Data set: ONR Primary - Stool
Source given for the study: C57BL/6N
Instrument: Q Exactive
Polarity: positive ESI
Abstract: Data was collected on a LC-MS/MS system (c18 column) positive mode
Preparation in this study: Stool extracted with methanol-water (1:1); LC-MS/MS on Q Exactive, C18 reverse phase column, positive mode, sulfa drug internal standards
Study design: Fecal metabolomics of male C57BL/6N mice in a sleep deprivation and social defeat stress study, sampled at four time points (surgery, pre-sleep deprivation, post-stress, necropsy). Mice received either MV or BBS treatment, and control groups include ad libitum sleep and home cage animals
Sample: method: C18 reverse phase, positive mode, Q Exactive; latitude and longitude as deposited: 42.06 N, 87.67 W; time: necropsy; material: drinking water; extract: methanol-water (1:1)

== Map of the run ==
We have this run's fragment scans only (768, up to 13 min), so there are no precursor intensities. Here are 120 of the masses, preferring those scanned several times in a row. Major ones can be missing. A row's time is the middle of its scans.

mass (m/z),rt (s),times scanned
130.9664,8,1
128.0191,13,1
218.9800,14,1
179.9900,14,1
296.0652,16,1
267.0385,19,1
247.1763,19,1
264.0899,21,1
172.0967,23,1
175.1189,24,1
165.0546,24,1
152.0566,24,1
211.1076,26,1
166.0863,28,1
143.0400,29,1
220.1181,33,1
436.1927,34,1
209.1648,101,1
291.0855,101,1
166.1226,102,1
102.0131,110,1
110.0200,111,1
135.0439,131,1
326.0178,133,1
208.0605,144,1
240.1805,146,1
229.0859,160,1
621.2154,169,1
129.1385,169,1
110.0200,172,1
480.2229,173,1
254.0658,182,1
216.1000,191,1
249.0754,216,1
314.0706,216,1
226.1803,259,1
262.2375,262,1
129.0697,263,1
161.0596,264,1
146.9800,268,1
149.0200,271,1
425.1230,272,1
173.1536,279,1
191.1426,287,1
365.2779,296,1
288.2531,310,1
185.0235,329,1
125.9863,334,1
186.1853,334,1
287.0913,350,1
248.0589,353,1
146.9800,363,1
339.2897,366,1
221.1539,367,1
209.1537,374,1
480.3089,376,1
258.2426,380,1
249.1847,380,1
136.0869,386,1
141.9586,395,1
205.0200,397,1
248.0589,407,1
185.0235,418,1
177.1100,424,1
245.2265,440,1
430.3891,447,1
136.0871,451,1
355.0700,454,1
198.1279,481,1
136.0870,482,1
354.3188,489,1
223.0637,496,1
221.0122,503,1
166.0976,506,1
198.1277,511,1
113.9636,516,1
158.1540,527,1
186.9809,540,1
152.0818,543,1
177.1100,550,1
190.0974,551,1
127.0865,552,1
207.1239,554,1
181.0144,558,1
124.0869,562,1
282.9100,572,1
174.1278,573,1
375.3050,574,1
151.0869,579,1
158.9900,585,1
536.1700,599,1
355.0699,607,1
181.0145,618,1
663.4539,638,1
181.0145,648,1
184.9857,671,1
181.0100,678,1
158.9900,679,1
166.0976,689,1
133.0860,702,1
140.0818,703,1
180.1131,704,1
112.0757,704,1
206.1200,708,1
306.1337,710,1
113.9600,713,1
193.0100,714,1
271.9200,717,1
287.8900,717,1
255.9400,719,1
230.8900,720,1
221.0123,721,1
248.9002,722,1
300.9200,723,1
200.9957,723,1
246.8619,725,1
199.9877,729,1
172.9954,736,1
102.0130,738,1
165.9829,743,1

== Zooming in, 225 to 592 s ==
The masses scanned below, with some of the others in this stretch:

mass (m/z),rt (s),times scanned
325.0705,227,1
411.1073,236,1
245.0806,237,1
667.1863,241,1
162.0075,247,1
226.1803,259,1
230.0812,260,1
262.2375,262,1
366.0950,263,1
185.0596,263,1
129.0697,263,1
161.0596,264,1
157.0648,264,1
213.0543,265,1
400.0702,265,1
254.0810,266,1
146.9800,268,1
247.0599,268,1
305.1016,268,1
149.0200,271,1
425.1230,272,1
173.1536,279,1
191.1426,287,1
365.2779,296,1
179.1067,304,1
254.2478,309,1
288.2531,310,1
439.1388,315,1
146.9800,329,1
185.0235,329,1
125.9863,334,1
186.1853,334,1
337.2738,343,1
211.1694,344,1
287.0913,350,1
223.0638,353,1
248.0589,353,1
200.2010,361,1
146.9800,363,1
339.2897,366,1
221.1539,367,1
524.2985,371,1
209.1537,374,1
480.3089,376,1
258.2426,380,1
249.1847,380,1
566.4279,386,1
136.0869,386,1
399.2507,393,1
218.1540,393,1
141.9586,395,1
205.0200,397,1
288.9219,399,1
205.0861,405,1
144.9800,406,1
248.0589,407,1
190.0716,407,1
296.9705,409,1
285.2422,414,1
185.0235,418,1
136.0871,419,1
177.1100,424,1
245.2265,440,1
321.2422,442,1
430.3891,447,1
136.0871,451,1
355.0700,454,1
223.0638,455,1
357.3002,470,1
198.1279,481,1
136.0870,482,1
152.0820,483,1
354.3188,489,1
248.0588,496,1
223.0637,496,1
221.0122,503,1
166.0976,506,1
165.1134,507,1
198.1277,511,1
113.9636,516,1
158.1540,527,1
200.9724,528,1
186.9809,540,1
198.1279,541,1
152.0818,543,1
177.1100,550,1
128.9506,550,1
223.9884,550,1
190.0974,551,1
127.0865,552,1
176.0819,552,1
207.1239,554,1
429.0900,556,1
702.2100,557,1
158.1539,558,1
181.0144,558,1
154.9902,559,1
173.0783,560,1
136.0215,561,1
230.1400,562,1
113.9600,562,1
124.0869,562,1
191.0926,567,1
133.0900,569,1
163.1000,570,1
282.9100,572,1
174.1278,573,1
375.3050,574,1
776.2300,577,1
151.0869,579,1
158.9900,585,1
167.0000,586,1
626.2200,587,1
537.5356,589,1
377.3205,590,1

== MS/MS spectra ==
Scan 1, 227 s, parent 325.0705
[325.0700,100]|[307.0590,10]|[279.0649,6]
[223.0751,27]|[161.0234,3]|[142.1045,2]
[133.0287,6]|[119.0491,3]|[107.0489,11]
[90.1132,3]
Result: Fragment formulas: 307.0590 C18H11O5+, 223.0751 C15H11O2+, 107.0489 C7H7O+. The ion is C18H13O6+. Estimated probability 1.00.

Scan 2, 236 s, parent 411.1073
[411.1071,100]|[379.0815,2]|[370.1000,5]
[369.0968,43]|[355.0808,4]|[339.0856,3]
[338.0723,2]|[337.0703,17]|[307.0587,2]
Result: Fragment formulas: 369.0968 C20H17O7+, 355.0808 C19H15O7+, 339.0856 C19H15O6+, 337.0703 C19H13O6+. The ion is C22H19O8+. Estimated probability 0.99.

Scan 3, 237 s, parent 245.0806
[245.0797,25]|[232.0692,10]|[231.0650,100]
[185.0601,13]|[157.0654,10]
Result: Fragment formulas: 231.0650 C13H11O4+, 185.0601 C12H9O2+, 157.0654 C11H9O+. Best ion formula, uncertain: C14H13O4+. Estimated probability 0.89.
Ranked candidates for C14H12O4 [M+H]+: methyl (5Z)-5-benzylidene-2-methyl-4-oxofuran-3-carboxylate, COC(=O)C1=C(C)OC(=Cc2ccccc2)C1=O, p=17% | methyl 2,5-dihydroxy-4-phenylbenzoate, COC(=O)c1cc(O)c(-c2ccccc2)cc1O, p=5% | something else, p=78%

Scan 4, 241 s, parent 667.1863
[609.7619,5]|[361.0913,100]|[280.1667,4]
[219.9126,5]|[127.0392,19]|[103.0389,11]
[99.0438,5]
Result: Fragment formulas: 361.0913 C18H17O8+, 127.0392 C6H7O3+, 103.0389 C4H7O3+. Ion C30H35O17+, likely [M+H]+ of C30H34O17; structure open. Estimated probability 0.99.
Ranked candidates for C30H34O17 [M+H]+: COc1cc(-c2cc(=O)c3c(O)c(OC)c(OC(=O)CC(C)(O)CC(=O)O)c(OC)c3o2)ccc1OC1OC(CO)C(O)C(O)C1O, p=6% | COc1cc(-c2cc(=O)c3c(O)c(OC)c(OC4OC(COC(=O)CC(C)(O)CC(=O)O)C(O)C(O)C4O)c(OC)c3o2)ccc1O, p=5% | Sudachiin B, COc1cc(-c2cc(=O)c3c(O)c(OC)c(O)c(OC)c3o2)ccc1OC1OC(COC(=O)CC(C)(O)COC=O)C(O)C(O)C1O, p=5% | something else, p=84%

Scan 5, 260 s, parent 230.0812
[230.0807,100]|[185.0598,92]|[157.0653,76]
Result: The ion is C13H12NO3+. Another ion of the same compound would help confirm this. Estimated probability 0.91.

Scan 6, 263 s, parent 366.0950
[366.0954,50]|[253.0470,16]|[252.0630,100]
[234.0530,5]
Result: Peaks explained: 253.0470 C13H10NaO4+, 252.0630 C13H11NNaO3+, 234.0530 C13H9NNaO2+. Best ion formula, uncertain: C18H17NNaO6+. Estimated probability 0.66.
Ranked candidates for C18H17NO6 [M+Na]+: Pestalamide A, CC(CC(=O)NC(=O)c1coc(Cc2ccccc2)cc1=O)C(=O)O, p=45% | something else, p=55%

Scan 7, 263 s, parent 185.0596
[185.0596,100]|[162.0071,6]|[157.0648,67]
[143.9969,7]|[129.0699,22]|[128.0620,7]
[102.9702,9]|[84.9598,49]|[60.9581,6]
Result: Assigned product ions: 157.0648 C11H9O+, 129.0699 C10H9+. The ion is C12H9O2+. May be an in-source fragment. Estimated probability 0.96.

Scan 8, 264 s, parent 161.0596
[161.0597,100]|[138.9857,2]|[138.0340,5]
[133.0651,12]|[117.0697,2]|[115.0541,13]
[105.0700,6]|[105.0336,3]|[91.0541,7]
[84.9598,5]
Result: Ion C10H9O2+, likely [M+H]+ of C10H8O2; structure open. Estimated probability 0.90.

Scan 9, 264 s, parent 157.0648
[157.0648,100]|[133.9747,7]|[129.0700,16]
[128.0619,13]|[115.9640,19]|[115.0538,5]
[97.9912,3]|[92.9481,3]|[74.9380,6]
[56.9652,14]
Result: Mass differences fit CO to 129.0700, C2H2O to 115.0538. Fragments: 129.0700 C10H9+, 115.0538 C9H7+. Best ion formula, uncertain: C11H9O+. May be an in-source fragment.

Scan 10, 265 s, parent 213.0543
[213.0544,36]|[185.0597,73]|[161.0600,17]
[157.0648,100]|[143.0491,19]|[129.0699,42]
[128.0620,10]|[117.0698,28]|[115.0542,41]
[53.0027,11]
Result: Fragment formulas: 185.0597 C12H9O2+, 157.0648 C11H9O+. The ion is C13H9O3+. Estimated probability 1.00.

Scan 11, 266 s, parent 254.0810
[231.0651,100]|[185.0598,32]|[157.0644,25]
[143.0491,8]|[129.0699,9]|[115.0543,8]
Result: The ion is C15H12NO3+. Another ion of the same compound would help confirm this. Some main peaks are unassigned, so the spectrum may be mixed.

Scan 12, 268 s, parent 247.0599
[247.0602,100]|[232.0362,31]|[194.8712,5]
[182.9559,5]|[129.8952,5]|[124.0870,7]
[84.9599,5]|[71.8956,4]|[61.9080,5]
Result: Best ion formula, uncertain: C13H11O5+.

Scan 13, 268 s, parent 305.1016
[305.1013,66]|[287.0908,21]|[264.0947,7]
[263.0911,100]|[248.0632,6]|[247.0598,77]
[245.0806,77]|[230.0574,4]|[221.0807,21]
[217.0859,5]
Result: Mass differences fit H2O to 287.0908, C2H2O to 263.0911, C2H4O2 to 245.0806. Fragments: 263.0911 C14H15O5+, 247.0598 C13H11O5+, 245.0806 C14H13O4+, 221.0807 C12H13O4+. Tentatively COc1cc(OC)c2c(O)c3c(cc2c1)OC(C)(O)CC3=O (C16H16O6, [M+H]+). Estimated probability 0.51.
Ranked candidates for C16H16O6 [M+H]+: COc1cc(OC)c2c(O)c3c(cc2c1)OC(C)(O)CC3=O, p=51% | something else, p=49%

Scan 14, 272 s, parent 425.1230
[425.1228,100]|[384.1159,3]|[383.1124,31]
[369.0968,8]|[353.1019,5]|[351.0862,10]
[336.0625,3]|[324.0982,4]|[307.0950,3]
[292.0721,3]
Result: Mass differences fit C2H2O to 383.1124. Assigned product ions: 383.1124 C21H19O7+, 369.0968 C20H17O7+, 351.0862 C20H15O6+. Ion C23H21O8+, likely [M+H]+ of C23H20O8; structure open. Estimated probability 0.94. Likely class: Coumarins and derivatives.
Ranked candidates for C23H20O8 [M+H]+: demethylkotanin, COc1cc(C)c2c(OC)cc(=O)oc2c1-c1c(O)cc(C)c2c(OC)cc(=O)oc12, p=19% | Isokotanin B, COc1cc2oc(=O)cc(OC)c2c(C)c1-c1c(O)cc2oc(=O)cc(OC)c2c1C, p=5% | COc1cc(C)c2c(OC)cc(=O)oc2c1-c1c(O)cc2oc(=O)cc(OC)c2c1C, p=4% | something else, p=72%

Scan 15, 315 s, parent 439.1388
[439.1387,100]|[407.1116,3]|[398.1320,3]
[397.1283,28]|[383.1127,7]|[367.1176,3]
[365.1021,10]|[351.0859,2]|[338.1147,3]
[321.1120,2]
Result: Fragment formulas: 397.1283 C22H21O7+, 383.1127 C21H19O7+, 367.1176 C21H19O6+, 365.1021 C21H17O6+. Ion C24H23O8+, likely [M+H]+ of C24H22O8; structure open. Estimated probability 0.95.

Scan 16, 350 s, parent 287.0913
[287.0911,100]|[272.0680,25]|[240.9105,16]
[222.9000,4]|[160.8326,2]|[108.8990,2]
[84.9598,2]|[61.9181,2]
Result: Best ion formula, uncertain: C16H15O5+. Estimated probability 0.65.
Ranked candidates for C16H14O5 [M+H]+: Heminigerone, COc1cc(OC)c2c(O)c3c(=O)cc(C)oc3cc2c1, p=11% | Lichexanthone, COc1cc(C)c2c(=O)c3c(O)cc(OC)cc3oc2c1, p=6% | 3-hydroxy-8,10-dimethoxy-1-methylbenzo[c]chromen-6-one, COc1cc(OC)c2c(c1)c(=O)oc1cc(O)cc(C)c12, p=5% | Flavasperone, COc1cc(OC)c2c(c1)cc(O)c1c(=O)cc(C)oc12, p=5% | Dereplicator Identification - Quinquangulin, COc1cc(O)c2c(O)c3c(=O)cc(C)oc3cc2c1C, p=3% | something else, p=70%

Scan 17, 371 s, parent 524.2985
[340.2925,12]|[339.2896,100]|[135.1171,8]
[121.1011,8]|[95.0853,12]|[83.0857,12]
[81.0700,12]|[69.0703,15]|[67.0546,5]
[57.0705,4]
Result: Peaks explained: 339.2896 C21H39O3+, 69.0703 C5H9+. The ion is C24H47NO9P+. Estimated probability 1.00. Likely class: Glycerophospholipids.

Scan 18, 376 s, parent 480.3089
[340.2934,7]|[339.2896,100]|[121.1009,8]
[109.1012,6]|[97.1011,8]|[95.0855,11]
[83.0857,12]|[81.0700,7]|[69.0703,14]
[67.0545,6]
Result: Assigned ions: 339.2896 C21H39O3+, 95.0855 C7H11+, 83.0857 C6H11+, 69.0703 C5H9+. Fragments are those of a lysophosphatidylethanolamine. Mass fits LPE 18:1, C23H46NO7P, as [M+H]+.

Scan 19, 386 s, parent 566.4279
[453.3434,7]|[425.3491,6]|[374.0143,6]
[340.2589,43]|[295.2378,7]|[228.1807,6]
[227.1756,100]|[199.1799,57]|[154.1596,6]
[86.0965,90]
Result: Fragments: 453.3434 C24H45N4O4+, 340.2589 C18H34N3O3+, 295.2378 C17H31N2O2+, 227.1756 C12H23N2O2+, 199.1799 C11H23N2O+, 86.0965 C5H12N+. Ion C30H56N5O5+, likely [M+H]+ of C30H55N5O5; structure open. Estimated probability 0.97. Likely class: Carboxylic acids and derivatives.
Ranked candidates for C30H55N5O5 [M+H]+: CC(C)CC1NC(=O)C(CC(C)C)NC(=O)C(CC(C)C)NC(=O)C(CC(C)C)NC(=O)C(CC(C)C)NC1=O, p=19% | Viscumamide, CCC(C)C1NC(=O)C(CC(C)C)NC(=O)C(C(C)CC)NC(=O)C(CC(C)C)NC(=O)C(CC(C)C)NC1=O, p=13% | Clavatustide C, CCC(C)C1NC(=O)C(CC(C)C)NC(=O)C(CC(C)C)NC(=O)C(CC(C)C)NC(=O)C(C(C)CC)NC1=O, p=7% | Cyclo-(L-Ile-Leu-Leu-Leu-Leu), CCC(C)C1NC(=O)C(CC(C)C)NC(=O)C(CC(C)C)NC(=O)C(CC(C)C)NC(=O)C(CC(C)C)NC1=O, p=7% | something else, p=54%

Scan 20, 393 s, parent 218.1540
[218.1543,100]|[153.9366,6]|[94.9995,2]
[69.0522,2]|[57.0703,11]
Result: The ion is C14H20NO+. Estimated probability 0.96.

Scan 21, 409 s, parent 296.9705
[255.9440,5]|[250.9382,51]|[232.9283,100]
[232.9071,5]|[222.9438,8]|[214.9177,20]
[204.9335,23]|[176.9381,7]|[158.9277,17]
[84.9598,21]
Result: Likely inorganic or metal-containing ion. Estimated probability 0.80.

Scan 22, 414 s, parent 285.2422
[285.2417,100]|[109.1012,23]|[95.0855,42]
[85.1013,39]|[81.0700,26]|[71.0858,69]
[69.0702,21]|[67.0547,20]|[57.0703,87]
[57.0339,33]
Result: Fragment formulas: 71.0858 C5H11+, 57.0703 C4H9+. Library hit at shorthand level: MG 14:0 | C17H34O4 | [M+H-H2O]+. Belongs to monoacylglycerol.

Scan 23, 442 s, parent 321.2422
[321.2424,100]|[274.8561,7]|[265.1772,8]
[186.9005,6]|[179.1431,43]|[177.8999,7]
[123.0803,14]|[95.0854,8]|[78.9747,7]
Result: Peaks explained: 179.1431 C12H19O+, 123.0803 C8H11O+, 95.0854 C7H11+. The ion is C20H33O3+. Estimated probability 1.00.

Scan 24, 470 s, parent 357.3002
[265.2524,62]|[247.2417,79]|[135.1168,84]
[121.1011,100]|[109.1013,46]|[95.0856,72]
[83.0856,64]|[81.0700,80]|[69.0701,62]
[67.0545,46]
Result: [M+H]+ of MG 18:1, C21H40O4. Estimated probability 0.97.

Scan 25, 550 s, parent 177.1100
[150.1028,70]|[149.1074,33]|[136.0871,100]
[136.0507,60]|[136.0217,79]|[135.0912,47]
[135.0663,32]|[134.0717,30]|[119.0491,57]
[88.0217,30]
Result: No confident formula. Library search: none.

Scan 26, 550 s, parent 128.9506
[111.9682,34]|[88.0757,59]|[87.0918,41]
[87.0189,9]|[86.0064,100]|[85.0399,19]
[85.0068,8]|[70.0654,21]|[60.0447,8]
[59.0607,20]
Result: Likely inorganic or metal-containing ion. A better scan would help confirm this. Estimated probability 0.78.

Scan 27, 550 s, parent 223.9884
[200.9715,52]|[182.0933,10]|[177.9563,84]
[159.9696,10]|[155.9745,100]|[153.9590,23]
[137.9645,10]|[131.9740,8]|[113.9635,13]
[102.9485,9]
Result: Likely inorganic or metal-containing ion. Estimated probability 0.80.

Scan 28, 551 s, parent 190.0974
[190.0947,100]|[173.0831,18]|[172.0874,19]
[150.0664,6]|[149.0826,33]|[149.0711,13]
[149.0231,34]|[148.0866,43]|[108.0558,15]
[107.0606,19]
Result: Mass differences fit H2O to 172.0874, C2H2O to 148.0866. Low-mass fragments fit 148.0866 C8H10N3+, 108.0558 C5H6N3+, 107.0606 C6H7N2+. No confident formula. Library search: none.

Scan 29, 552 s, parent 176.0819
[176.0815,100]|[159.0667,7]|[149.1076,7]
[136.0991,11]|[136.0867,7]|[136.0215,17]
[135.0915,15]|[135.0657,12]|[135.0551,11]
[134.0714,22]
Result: Mass differences fit C2H2O to 134.0714. Fragment formulas: 135.0551 C7H7N2O+, 134.0714 C7H8N3+. The ion is C9H10N3O+.

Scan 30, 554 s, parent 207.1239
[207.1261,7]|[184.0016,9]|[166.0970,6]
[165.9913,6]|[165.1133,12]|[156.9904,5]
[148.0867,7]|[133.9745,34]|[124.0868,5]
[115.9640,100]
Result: Mass differences fit C2H2O to 165.1133. The ion is C10H15N4O+. Another ion of the same compound would help confirm this. Some main peaks are unassigned, so the spectrum may be mixed.

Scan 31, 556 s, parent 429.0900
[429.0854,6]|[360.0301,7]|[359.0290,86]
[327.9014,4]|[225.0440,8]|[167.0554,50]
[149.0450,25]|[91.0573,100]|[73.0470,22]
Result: Likely siloxane background ion. Estimated probability 0.95.

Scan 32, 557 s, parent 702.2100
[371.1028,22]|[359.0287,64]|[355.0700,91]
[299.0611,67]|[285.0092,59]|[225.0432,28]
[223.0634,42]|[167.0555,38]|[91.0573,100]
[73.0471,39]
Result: Likely siloxane background ion. Estimated probability 0.95.

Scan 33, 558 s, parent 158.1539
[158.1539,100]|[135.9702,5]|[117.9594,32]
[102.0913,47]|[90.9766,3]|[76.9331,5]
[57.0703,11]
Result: Mass differences fit C4H8 to 102.0913. Fragment formulas: 102.0913 C5H12NO+, 57.0703 C4H9+. Ion C9H20NO+, likely [M+H]+ of C9H19NO; structure open. Estimated probability 0.90.

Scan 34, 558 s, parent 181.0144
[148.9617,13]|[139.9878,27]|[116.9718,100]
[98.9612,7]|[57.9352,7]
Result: Likely inorganic or metal-containing ion. Estimated probability 0.80.

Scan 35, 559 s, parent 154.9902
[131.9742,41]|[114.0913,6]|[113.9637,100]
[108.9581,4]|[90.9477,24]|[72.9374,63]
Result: Likely inorganic or metal-containing ion. Estimated probability 0.80.

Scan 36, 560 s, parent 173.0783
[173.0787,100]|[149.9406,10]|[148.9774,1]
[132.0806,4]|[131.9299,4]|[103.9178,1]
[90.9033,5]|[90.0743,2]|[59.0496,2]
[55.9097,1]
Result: Likely inorganic or metal-containing ion. Estimated probability 0.80.

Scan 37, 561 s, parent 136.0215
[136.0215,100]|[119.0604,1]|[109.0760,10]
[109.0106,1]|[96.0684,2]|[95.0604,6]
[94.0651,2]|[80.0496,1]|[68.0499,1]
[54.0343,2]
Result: No confident formula. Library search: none.

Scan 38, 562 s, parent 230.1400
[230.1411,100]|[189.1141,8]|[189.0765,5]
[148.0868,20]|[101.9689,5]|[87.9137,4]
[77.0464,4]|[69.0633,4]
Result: Best ion formula, uncertain: C12H16N5+. A better scan would help confirm this. Estimated probability 0.87.

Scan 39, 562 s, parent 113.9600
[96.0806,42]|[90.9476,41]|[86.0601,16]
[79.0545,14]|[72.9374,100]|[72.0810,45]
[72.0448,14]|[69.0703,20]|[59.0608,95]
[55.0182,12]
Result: Likely inorganic or metal-containing ion. A better scan would help confirm this. Estimated probability 0.78.

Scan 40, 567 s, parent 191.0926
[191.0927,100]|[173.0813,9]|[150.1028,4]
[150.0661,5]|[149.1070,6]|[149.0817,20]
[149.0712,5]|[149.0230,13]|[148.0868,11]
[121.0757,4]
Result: Mass differences fit H2O to 173.0813, C2H2O to 149.0817, HNCO to 148.0868. Assigned product ions: 173.0813 C9H9N4+, 149.0817 C7H9N4+, 148.0868 C8H10N3+. Ion C9H11N4O+, likely [M+H]+ of C9H10N4O; structure open. Estimated probability 0.85.

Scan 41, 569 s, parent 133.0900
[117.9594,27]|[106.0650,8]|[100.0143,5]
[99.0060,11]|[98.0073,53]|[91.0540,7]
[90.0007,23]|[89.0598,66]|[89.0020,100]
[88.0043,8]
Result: Low-mass fragments fit 106.0650 C7H8N+, 91.0540 C7H7+. No confident formula. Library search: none.

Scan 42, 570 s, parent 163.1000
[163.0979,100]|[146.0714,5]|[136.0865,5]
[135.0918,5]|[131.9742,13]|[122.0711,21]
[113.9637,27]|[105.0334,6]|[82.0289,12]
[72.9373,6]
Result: No confident formula. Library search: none.

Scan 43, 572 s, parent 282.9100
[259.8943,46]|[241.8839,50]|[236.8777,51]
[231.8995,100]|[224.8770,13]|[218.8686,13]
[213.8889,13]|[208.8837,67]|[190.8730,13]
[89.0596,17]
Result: Likely inorganic or metal-containing ion. Estimated probability 0.80.

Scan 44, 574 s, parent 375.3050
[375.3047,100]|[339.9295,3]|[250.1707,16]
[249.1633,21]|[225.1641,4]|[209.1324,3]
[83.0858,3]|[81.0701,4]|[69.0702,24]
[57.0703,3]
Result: Peaks explained: 249.1633 C19H21+, 225.1641 C17H21+, 69.0702 C5H9+. The ion is C28H39+. Estimated probability 1.00.

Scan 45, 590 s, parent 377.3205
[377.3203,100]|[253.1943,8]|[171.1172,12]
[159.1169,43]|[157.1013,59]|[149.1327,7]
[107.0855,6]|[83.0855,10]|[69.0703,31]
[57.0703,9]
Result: Peaks explained: 171.1172 C13H15+, 159.1169 C12H15+, 157.1013 C12H13+, 83.0855 C6H11+, 69.0703 C5H9+, 57.0703 C4H9+. The ion is C28H41+. Estimated probability 0.99.
Ranked candidates for C28H44O2 [M+H-2H2O]+: CC1=C(C=CC2=CCCC3(C)C2CCC3C(C)C=CC(C)C(C)C)CC(O)CC1O, p=6% | CC(C)C(C)C=CC(C)C1CCC2C3=C(CCC21C)C1(C)CCC(O)CC1(O)C=C3 (in silico), p=5% | something else, p=89%

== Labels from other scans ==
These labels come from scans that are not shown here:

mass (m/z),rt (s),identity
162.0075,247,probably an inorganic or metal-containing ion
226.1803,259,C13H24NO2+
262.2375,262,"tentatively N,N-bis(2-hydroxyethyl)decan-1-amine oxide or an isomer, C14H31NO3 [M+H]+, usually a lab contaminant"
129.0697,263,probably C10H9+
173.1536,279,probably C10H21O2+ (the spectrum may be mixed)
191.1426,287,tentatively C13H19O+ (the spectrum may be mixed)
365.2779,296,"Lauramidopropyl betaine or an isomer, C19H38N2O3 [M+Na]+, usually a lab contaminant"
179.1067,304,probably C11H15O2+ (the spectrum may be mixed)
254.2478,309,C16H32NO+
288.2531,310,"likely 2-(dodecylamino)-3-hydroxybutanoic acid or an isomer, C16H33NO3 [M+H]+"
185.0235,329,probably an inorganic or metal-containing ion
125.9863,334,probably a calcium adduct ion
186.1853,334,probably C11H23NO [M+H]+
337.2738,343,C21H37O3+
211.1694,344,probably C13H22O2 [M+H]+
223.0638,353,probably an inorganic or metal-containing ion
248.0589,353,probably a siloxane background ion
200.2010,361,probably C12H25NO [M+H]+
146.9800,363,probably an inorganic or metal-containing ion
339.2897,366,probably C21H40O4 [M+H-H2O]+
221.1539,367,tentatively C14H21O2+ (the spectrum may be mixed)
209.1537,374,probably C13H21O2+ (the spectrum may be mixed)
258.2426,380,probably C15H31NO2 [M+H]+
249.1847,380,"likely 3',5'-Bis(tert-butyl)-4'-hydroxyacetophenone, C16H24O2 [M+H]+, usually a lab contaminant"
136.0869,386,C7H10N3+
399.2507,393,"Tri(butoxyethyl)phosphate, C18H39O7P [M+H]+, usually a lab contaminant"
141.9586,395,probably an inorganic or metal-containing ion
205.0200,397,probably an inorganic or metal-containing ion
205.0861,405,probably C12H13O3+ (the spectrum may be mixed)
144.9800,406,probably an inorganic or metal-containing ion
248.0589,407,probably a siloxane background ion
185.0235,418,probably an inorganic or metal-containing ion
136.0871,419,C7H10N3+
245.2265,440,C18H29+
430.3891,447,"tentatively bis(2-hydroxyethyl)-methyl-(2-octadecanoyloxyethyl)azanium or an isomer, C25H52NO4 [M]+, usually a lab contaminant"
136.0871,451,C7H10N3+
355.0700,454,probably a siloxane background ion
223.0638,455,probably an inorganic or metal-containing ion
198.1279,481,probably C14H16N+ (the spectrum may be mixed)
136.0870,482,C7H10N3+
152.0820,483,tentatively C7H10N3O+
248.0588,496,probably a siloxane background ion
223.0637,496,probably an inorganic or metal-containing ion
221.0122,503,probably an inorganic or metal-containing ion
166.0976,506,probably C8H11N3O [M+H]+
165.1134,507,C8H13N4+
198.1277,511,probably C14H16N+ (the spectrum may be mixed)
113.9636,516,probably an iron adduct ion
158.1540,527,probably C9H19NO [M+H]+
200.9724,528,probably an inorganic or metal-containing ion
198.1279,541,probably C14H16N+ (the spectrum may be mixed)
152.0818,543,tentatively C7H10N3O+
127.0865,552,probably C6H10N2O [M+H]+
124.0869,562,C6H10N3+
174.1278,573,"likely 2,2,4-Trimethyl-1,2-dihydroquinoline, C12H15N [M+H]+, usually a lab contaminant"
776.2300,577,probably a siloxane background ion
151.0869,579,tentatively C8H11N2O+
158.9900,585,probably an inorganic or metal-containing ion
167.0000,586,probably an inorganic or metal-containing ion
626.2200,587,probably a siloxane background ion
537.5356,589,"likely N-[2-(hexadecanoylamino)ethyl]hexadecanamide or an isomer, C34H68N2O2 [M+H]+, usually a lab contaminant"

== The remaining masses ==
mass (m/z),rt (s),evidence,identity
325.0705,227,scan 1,C18H13O6+
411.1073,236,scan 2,C22H19O8+
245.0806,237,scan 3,tentatively C14H13O4+
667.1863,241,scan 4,probably C30H34O17 [M+H]+
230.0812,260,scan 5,probably C13H12NO3+
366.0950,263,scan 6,tentatively C18H17NNaO6+
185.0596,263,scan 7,C12H9O2+
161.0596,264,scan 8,probably C10H8O2 [M+H]+
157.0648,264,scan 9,tentatively C11H9O+
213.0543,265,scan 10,C13H9O3+
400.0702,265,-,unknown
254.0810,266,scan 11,probably C15H12NO3+ (the spectrum may be mixed)
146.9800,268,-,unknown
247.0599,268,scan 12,tentatively C13H11O5+
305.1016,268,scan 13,"tentatively COc1cc(OC)c2c(O)c3c(cc2c1)OC(C)(O)CC3=O, C16H16O6 [M+H]+"
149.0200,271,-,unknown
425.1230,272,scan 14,probably C23H20O8 [M+H]+
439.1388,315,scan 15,probably C24H22O8 [M+H]+
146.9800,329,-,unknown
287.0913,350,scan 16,tentatively C16H15O5+
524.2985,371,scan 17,C24H47NO9P+
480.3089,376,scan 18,"LPE 18:1, C23H46NO7P [M+H]+"
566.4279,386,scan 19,probably C30H55N5O5 [M+H]+
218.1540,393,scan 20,C14H20NO+
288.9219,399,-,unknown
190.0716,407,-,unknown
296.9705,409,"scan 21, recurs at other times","probably an inorganic or metal-containing ion (perhaps background, or a peak's tail)"
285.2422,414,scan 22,"putatively MG 14:0, C17H34O4 [M+H-H2O]+"
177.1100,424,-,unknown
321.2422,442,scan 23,C20H33O3+
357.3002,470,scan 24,"MG 18:1, C21H40O4 [M+H]+"
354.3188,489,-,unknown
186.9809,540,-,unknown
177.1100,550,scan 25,unknown
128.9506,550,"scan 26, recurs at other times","probably an inorganic or metal-containing ion (perhaps background, or a peak's tail)"
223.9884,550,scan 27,probably an inorganic or metal-containing ion
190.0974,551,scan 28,unknown
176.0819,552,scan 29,probably C9H10N3O+
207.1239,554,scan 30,probably C10H15N4O+ (the spectrum may be mixed)
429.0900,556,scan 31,probably a siloxane background ion
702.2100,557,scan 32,probably a siloxane background ion
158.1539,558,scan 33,probably C9H19NO [M+H]+
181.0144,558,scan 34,probably an inorganic or metal-containing ion
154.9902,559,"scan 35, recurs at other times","probably an inorganic or metal-containing ion (perhaps background, or a peak's tail)"
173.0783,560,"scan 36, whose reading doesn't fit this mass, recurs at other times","unknown (perhaps background, or a peak's tail)"
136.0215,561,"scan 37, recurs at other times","unknown (perhaps background, or a peak's tail)"
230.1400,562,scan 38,tentatively C12H16N5+
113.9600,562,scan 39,probably an inorganic or metal-containing ion
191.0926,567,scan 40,probably C9H10N4O [M+H]+
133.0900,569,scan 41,unknown
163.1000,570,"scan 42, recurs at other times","unknown (perhaps background, or a peak's tail)"
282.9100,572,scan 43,probably an inorganic or metal-containing ion
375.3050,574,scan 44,C28H39+
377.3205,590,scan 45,C28H41+